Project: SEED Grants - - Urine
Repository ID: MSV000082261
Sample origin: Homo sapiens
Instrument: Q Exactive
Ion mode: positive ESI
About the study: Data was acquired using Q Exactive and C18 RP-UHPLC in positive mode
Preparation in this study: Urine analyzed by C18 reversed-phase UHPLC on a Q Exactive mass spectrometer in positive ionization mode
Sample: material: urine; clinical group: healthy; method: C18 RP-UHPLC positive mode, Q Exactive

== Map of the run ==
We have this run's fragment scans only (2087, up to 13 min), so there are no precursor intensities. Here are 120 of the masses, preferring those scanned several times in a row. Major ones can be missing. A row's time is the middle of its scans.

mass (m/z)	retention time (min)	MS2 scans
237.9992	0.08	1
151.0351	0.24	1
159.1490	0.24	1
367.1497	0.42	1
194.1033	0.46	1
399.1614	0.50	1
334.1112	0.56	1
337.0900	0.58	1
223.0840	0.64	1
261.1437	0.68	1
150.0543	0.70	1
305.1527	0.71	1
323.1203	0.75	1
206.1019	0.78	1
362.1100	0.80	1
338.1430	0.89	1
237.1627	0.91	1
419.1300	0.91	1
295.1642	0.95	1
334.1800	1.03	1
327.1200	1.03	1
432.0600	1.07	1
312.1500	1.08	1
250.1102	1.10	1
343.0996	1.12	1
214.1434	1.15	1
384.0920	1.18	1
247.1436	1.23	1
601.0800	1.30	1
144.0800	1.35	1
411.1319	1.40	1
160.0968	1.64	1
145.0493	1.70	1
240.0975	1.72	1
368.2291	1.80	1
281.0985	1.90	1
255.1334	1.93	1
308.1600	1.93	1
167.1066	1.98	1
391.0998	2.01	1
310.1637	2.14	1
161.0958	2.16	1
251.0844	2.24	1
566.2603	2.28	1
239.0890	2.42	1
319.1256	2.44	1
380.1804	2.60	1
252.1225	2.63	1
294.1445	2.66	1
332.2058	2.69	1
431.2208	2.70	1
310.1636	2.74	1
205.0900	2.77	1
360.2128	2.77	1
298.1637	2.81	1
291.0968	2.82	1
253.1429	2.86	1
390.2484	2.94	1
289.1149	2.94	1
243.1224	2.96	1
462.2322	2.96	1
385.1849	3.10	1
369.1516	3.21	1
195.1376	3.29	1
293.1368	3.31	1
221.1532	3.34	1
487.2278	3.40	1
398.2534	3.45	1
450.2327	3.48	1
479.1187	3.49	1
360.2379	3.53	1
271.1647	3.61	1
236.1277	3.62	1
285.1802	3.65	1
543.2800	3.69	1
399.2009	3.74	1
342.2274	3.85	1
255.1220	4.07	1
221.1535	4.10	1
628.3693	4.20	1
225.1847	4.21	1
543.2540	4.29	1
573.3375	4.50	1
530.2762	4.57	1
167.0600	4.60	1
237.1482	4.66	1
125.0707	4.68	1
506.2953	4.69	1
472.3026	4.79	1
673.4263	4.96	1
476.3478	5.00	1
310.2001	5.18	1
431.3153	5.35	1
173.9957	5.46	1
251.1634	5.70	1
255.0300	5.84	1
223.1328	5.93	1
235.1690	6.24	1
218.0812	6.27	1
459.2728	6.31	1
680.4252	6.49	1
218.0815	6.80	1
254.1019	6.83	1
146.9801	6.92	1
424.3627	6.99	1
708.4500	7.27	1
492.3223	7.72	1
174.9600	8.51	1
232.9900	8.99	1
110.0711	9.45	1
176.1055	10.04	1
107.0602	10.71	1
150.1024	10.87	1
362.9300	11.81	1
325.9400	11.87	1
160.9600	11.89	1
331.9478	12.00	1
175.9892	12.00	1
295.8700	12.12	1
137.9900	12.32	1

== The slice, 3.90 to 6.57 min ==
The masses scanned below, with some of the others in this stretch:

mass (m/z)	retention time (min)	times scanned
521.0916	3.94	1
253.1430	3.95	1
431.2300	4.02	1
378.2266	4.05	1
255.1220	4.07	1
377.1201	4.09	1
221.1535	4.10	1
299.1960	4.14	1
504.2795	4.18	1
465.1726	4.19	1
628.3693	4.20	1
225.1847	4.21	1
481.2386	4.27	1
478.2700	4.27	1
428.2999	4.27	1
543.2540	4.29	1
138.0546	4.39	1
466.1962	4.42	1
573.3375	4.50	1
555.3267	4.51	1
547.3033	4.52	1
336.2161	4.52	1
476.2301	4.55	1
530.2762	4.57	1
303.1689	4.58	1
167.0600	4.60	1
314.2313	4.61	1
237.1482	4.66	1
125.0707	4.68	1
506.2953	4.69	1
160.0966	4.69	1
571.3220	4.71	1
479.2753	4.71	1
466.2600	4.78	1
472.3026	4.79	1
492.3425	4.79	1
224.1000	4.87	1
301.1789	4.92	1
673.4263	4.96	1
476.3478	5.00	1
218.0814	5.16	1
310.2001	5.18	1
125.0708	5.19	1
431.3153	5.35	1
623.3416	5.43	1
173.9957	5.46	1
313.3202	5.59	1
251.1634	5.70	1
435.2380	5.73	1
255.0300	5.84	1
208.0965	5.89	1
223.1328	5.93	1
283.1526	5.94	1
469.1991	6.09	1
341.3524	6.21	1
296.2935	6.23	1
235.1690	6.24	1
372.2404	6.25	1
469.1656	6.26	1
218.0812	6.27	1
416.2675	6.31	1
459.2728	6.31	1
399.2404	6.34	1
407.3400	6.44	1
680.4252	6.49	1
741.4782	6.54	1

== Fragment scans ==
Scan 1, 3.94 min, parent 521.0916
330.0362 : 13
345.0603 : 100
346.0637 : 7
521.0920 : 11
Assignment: [M+H]+ of C23H20O14; a weak lead is COc1c(-c2ccc(OC3OC(C(=O)O)C(O)C(O)C3O)c(O)c2)oc2cc3c(c(O)c2c1=O)OCO3 or something close to it.
Possible structures for C23H20O14 [M+H]+ (probability):
COc1c(-c2ccc(OC3OC(C(=O)O)C(O)C(O)C3O)c(O)c2)oc2cc3c(c(O)c2c1=O)OCO3 24%
other 76%

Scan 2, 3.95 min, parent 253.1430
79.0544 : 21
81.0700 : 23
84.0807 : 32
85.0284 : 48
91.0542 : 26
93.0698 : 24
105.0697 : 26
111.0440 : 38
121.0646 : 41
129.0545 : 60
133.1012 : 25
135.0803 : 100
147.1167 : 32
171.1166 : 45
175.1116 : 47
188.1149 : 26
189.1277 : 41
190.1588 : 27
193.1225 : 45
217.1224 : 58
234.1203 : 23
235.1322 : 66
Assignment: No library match. No formula scored well. Mass differences fit H2O to 235.1322, 2 H2O to 217.1224, C2H4O2 to 193.1225, CH2O2 + H2O to 189.1277. By mass alone: 135.0803 C9H11O+, 129.0545 C6H9O3+, 121.0646 C8H9O+, 111.0440 C6H7O2+, 85.0284 C4H5O2+.

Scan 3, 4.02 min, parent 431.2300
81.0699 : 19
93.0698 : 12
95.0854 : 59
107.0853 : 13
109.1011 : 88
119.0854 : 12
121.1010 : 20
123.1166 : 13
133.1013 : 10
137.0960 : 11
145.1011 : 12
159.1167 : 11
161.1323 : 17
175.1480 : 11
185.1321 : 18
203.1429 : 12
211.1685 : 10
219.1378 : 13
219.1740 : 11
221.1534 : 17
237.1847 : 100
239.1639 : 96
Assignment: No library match. No formula scored well. By mass alone: 161.1323 C12H17+, 121.1010 C9H13+, 109.1011 C8H13+, 95.0854 C7H11+, 81.0699 C6H9+.

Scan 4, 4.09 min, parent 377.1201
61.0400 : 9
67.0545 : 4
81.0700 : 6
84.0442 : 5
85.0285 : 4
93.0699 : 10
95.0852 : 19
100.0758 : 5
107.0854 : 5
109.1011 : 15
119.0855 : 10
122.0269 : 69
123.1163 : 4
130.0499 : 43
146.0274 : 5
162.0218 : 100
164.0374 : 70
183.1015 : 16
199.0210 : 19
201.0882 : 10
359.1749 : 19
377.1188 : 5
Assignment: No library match. No formula scored well. Mass differences fit C6H8O6 to 201.0882. By mass alone: 130.0499 C5H8NO3+, 119.0855 C9H11+, 109.1011 C8H13+, 95.0852 C7H11+, 93.0699 C7H9+.

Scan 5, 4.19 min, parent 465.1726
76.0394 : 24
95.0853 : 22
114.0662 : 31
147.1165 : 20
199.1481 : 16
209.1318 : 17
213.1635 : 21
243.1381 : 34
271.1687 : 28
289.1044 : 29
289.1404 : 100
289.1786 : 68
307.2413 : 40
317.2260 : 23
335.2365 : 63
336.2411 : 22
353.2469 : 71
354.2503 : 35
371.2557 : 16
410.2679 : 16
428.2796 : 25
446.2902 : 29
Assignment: Assigned product ions: 289.1786 C18H25O3+, 289.1404 C15H22NaO4+. Likely formula C21H30O10 ([M+Na]+, ion C21H30NaO10+).

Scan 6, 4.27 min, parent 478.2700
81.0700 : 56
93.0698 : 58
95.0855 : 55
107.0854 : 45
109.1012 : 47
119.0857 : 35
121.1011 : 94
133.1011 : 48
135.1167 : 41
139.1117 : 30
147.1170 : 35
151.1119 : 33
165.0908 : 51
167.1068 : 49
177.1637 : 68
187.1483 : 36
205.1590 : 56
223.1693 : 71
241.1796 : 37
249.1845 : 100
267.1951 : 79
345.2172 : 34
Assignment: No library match. Tentative formulas, best first: C26H41NO5P+ 0.18. By mass alone: 133.1011 C10H13+, 121.1011 C9H13+, 95.0855 C7H11+, 93.0698 C7H9+, 81.0700 C6H9+.

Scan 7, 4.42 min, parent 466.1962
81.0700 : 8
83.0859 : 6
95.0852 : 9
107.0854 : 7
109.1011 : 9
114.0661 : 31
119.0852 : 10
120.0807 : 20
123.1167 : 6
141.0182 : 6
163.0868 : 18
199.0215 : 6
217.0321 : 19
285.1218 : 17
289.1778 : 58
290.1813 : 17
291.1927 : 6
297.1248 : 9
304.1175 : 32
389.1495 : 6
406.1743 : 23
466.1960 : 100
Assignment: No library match. Tentative formulas, best first: C25H28N3O6+ 0.87. The first would be C25H27N3O6 as [M+H]+. Under C25H28N3O6+: peaks explained: 406.1743 C23H24N3O4+, 304.1175 C16H18NO5+, 285.1218 C16H17N2O3+, 163.0868 C9H11N2O+, 120.0807 C8H10N+, 114.0661 C4H8N3O+. Mass differences fit C2H4O2 to 406.1743.

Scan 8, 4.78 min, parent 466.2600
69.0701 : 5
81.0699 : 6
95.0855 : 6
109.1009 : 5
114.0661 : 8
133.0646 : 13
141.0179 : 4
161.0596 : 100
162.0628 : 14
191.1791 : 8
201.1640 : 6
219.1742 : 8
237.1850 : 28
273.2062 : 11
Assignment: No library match. No formula scored well. By mass alone: 114.0661 C4H8N3O+, 109.1009 C8H13+, 95.0855 C7H11+, 81.0699 C6H9+, 69.0701 C5H9+.

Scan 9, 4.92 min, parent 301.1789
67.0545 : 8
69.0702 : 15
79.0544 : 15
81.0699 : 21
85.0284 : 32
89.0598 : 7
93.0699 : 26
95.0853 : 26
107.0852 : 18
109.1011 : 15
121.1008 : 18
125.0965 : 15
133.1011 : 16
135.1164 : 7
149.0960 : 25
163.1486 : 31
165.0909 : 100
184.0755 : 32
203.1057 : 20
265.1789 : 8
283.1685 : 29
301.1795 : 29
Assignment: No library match. No formula scored well. Mass differences fit H2O to 283.1685. By mass alone: 163.1486 C12H19+, 149.0960 C10H13O+, 95.0853 C7H11+, 93.0699 C7H9+, 85.0284 C4H5O2+.

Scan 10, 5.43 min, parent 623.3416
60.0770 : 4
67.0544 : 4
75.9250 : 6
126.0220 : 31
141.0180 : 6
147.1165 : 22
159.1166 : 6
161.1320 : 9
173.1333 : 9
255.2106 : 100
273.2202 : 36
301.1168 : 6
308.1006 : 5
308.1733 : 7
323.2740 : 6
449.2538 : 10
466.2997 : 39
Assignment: Likely formula C33H50O11 ([M+H]+, ion C33H51O11+).

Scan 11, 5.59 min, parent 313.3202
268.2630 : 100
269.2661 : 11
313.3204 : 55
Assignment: [M+H]+ of C19H40N2O; probably N-[3-(dimethylamino)propyl]tetradecanamide, CCCCCCCCCCCCCC(=O)NCCCN(C)C or a near isomer. Class: Fatty Acyls.

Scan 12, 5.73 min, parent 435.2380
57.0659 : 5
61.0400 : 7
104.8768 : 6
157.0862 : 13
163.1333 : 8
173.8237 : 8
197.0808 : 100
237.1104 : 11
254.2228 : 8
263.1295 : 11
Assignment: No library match. No formula scored well. By mass alone: 163.1333 C8H19O3+, 157.0862 C8H13O3+.

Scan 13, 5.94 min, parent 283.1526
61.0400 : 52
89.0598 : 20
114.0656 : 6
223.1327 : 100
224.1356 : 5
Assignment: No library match. No formula scored well. Mass differences fit C2H4O2 to 223.1327. By mass alone: 114.0656 C4H8N3O+, 89.0598 C4H9O2+.

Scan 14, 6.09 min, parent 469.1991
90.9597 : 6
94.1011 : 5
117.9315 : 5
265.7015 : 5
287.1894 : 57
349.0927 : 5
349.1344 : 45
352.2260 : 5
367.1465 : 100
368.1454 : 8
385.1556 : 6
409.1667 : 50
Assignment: Peaks explained: 409.1667 C24H26ClN2O2+, 385.1556 C23H26ClO3+, 367.1465 C23H24ClO2+, 352.2260 C23H30NO2+, 349.1344 C23H22ClO+. Ion formula probably C25H30ClN4O3+.

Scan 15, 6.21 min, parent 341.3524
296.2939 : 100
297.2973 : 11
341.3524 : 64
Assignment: [M+H]+ of C21H44N2O; probably N-[3-(dimethylamino)propyl]hexadecanamide, CCCCCCCCCCCCCCCC(=O)NCCCN(C)C or a near isomer.

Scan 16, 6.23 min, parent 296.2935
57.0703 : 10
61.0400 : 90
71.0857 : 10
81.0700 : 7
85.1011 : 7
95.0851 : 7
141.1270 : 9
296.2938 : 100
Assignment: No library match. No formula scored well. By mass alone: 95.0851 C7H11+, 85.1011 C6H13+, 81.0700 C6H9+, 71.0857 C5H11+, 57.0703 C4H9+.

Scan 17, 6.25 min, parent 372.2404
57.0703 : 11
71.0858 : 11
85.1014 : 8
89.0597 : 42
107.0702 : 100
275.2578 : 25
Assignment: Assigned ions: 275.2578 C16H35O3+, 107.0702 C4H11O3+, 89.0597 C4H9O2+, 85.1014 C6H13+, 71.0858 C5H11+, 57.0703 C4H9+. [M+NH4]+ of C16H34O6S; a weak lead is 2-(2-dodecoxyethoxy)ethyl hydrogen sulfate, CCCCCCCCCCCCOCCOCCOS(=O)(=O)O or something close to it. Class: Organic sulfuric acids and derivatives.

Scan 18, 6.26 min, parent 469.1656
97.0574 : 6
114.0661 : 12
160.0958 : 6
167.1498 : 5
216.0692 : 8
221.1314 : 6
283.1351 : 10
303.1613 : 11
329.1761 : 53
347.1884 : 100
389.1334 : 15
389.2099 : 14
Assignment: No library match. No formula scored well. Mass differences fit SO3 to 389.2099. By mass alone: 114.0661 C4H8N3O+.

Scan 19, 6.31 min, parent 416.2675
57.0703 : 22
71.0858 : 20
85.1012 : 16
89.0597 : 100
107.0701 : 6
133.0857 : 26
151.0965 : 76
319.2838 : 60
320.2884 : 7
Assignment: Assigned ions: 319.2838 C18H39O4+, 151.0965 C6H15O4+, 89.0597 C4H9O2+. [M+NH4]+ of C18H38O7S; a weak lead is 2-[2-(2-dodecoxyethoxy)ethoxy]ethyl hydrogen sulfate, CCCCCCCCCCCCOCCOCCOCCOS(=O)(=O)O or something close to it. Class: Organic sulfuric acids and derivatives.

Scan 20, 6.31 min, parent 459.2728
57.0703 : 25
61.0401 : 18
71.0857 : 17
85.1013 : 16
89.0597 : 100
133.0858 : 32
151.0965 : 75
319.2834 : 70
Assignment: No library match. No formula scored well. By mass alone: 151.0965 C6H15O4+, 133.0858 C6H13O3+, 89.0597 C4H9O2+, 71.0857 C5H11+, 57.0703 C4H9+.

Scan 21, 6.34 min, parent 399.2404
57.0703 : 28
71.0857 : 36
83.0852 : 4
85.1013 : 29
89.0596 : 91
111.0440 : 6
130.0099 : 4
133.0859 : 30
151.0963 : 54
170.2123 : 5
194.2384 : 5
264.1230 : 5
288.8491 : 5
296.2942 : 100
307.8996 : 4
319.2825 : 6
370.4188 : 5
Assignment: Elutes with scan 19, and together they fit one molecule, C18H38O7S, as [M+NH4]+ there and [M+H]+ here. That would make the ion C18H39O7S+.
Possible structures for C18H38O7S [M+H]+ (probability):
2-[2-(2-dodecoxyethoxy)ethoxy]ethyl hydrogen sulfate, CCCCCCCCCCCCOCCOCCOCCOS(=O)(=O)O 48%
other 52%

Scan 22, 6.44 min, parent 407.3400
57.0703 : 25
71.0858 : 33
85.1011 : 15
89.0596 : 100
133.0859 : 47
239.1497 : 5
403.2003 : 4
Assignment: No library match. No formula scored well. By mass alone: 133.0859 C6H13O3+, 89.0596 C4H9O2+, 85.1011 C6H13+, 71.0858 C5H11+, 57.0703 C4H9+.

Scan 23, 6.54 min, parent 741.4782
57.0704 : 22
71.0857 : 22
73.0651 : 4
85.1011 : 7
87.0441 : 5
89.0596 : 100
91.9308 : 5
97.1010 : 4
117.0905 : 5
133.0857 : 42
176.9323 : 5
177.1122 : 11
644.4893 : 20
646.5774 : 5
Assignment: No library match. No formula scored well. By mass alone: 133.0857 C6H13O3+, 89.0596 C4H9O2+, 85.1011 C6H13+, 71.0857 C5H11+, 57.0704 C4H9+.

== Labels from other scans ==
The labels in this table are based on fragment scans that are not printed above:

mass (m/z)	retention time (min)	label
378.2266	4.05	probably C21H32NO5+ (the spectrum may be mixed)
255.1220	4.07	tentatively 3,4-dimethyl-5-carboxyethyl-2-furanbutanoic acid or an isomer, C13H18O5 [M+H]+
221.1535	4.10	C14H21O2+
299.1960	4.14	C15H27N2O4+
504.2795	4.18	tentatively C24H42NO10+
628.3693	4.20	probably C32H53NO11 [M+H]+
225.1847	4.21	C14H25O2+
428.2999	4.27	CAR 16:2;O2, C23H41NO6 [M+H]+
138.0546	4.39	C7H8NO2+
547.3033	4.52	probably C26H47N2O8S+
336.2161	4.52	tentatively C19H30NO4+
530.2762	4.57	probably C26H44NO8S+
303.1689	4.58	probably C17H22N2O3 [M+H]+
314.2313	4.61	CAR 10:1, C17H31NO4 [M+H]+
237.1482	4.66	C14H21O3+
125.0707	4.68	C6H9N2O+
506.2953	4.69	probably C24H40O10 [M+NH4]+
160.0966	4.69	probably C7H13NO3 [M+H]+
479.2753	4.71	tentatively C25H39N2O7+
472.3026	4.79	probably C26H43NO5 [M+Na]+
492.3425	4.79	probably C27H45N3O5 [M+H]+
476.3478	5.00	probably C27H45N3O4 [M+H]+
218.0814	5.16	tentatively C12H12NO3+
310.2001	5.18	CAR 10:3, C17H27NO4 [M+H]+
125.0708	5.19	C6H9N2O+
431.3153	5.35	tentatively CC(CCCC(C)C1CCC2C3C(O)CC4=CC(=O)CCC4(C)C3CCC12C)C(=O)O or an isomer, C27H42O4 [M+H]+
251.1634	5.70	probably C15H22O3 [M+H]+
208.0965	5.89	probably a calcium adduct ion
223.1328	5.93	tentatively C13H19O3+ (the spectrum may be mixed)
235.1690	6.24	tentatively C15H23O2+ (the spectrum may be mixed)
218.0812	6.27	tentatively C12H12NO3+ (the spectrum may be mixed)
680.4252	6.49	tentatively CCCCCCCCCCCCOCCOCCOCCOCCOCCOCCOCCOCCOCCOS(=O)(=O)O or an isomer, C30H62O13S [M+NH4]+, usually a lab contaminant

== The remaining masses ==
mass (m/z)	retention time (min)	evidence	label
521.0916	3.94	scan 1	tentatively COc1c(-c2ccc(OC3OC(C(=O)O)C(O)C(O)C3O)c(O)c2)oc2cc3c(c(O)c2c1=O)OCO3 or an isomer, C23H20O14 [M+H]+
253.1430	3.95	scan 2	unassigned
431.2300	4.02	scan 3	unassigned
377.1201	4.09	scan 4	unassigned
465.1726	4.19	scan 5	probably C21H30O10 [M+Na]+
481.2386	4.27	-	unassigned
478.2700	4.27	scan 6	unassigned
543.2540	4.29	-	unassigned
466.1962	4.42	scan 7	unassigned
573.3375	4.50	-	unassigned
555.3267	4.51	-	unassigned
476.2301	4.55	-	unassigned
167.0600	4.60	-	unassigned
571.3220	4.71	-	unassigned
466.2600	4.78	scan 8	unassigned
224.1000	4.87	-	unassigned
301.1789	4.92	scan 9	unassigned
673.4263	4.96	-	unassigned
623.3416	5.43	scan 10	probably C33H50O11 [M+H]+
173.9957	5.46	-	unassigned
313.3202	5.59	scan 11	likely N-[3-(dimethylamino)propyl]tetradecanamide or an isomer, C19H40N2O [M+H]+, usually a lab contaminant
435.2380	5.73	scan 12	unassigned
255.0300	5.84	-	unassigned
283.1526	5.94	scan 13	unassigned
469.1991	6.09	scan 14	tentatively C25H30ClN4O3+
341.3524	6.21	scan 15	likely N-[3-(dimethylamino)propyl]hexadecanamide or an isomer, C21H44N2O [M+H]+, usually a lab contaminant
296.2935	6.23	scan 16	unassigned
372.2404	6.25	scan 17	tentatively 2-(2-dodecoxyethoxy)ethyl hydrogen sulfate or an isomer, C16H34O6S [M+NH4]+, usually a lab contaminant
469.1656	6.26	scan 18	unassigned
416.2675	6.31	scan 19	tentatively 2-[2-(2-dodecoxyethoxy)ethoxy]ethyl hydrogen sulfate or an isomer, C18H38O7S [M+NH4]+, usually a lab contaminant
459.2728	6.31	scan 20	unassigned
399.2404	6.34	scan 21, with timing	probably [M+H]+ of the molecule that gives 416.2675 (C18H38O7S), usually a lab contaminant
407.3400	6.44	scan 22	unassigned
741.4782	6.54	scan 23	unassigned

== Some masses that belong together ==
- At 6.31 min, 2 masses probably come from one molecule, tentatively 2-[2-(2-dodecoxyethoxy)ethoxy]ethyl hydrogen sulfate or an isomer (C18H38O7S), usually a lab contaminant: 416.2675 [M+NH4]+ and 399.2404 [M+H]+.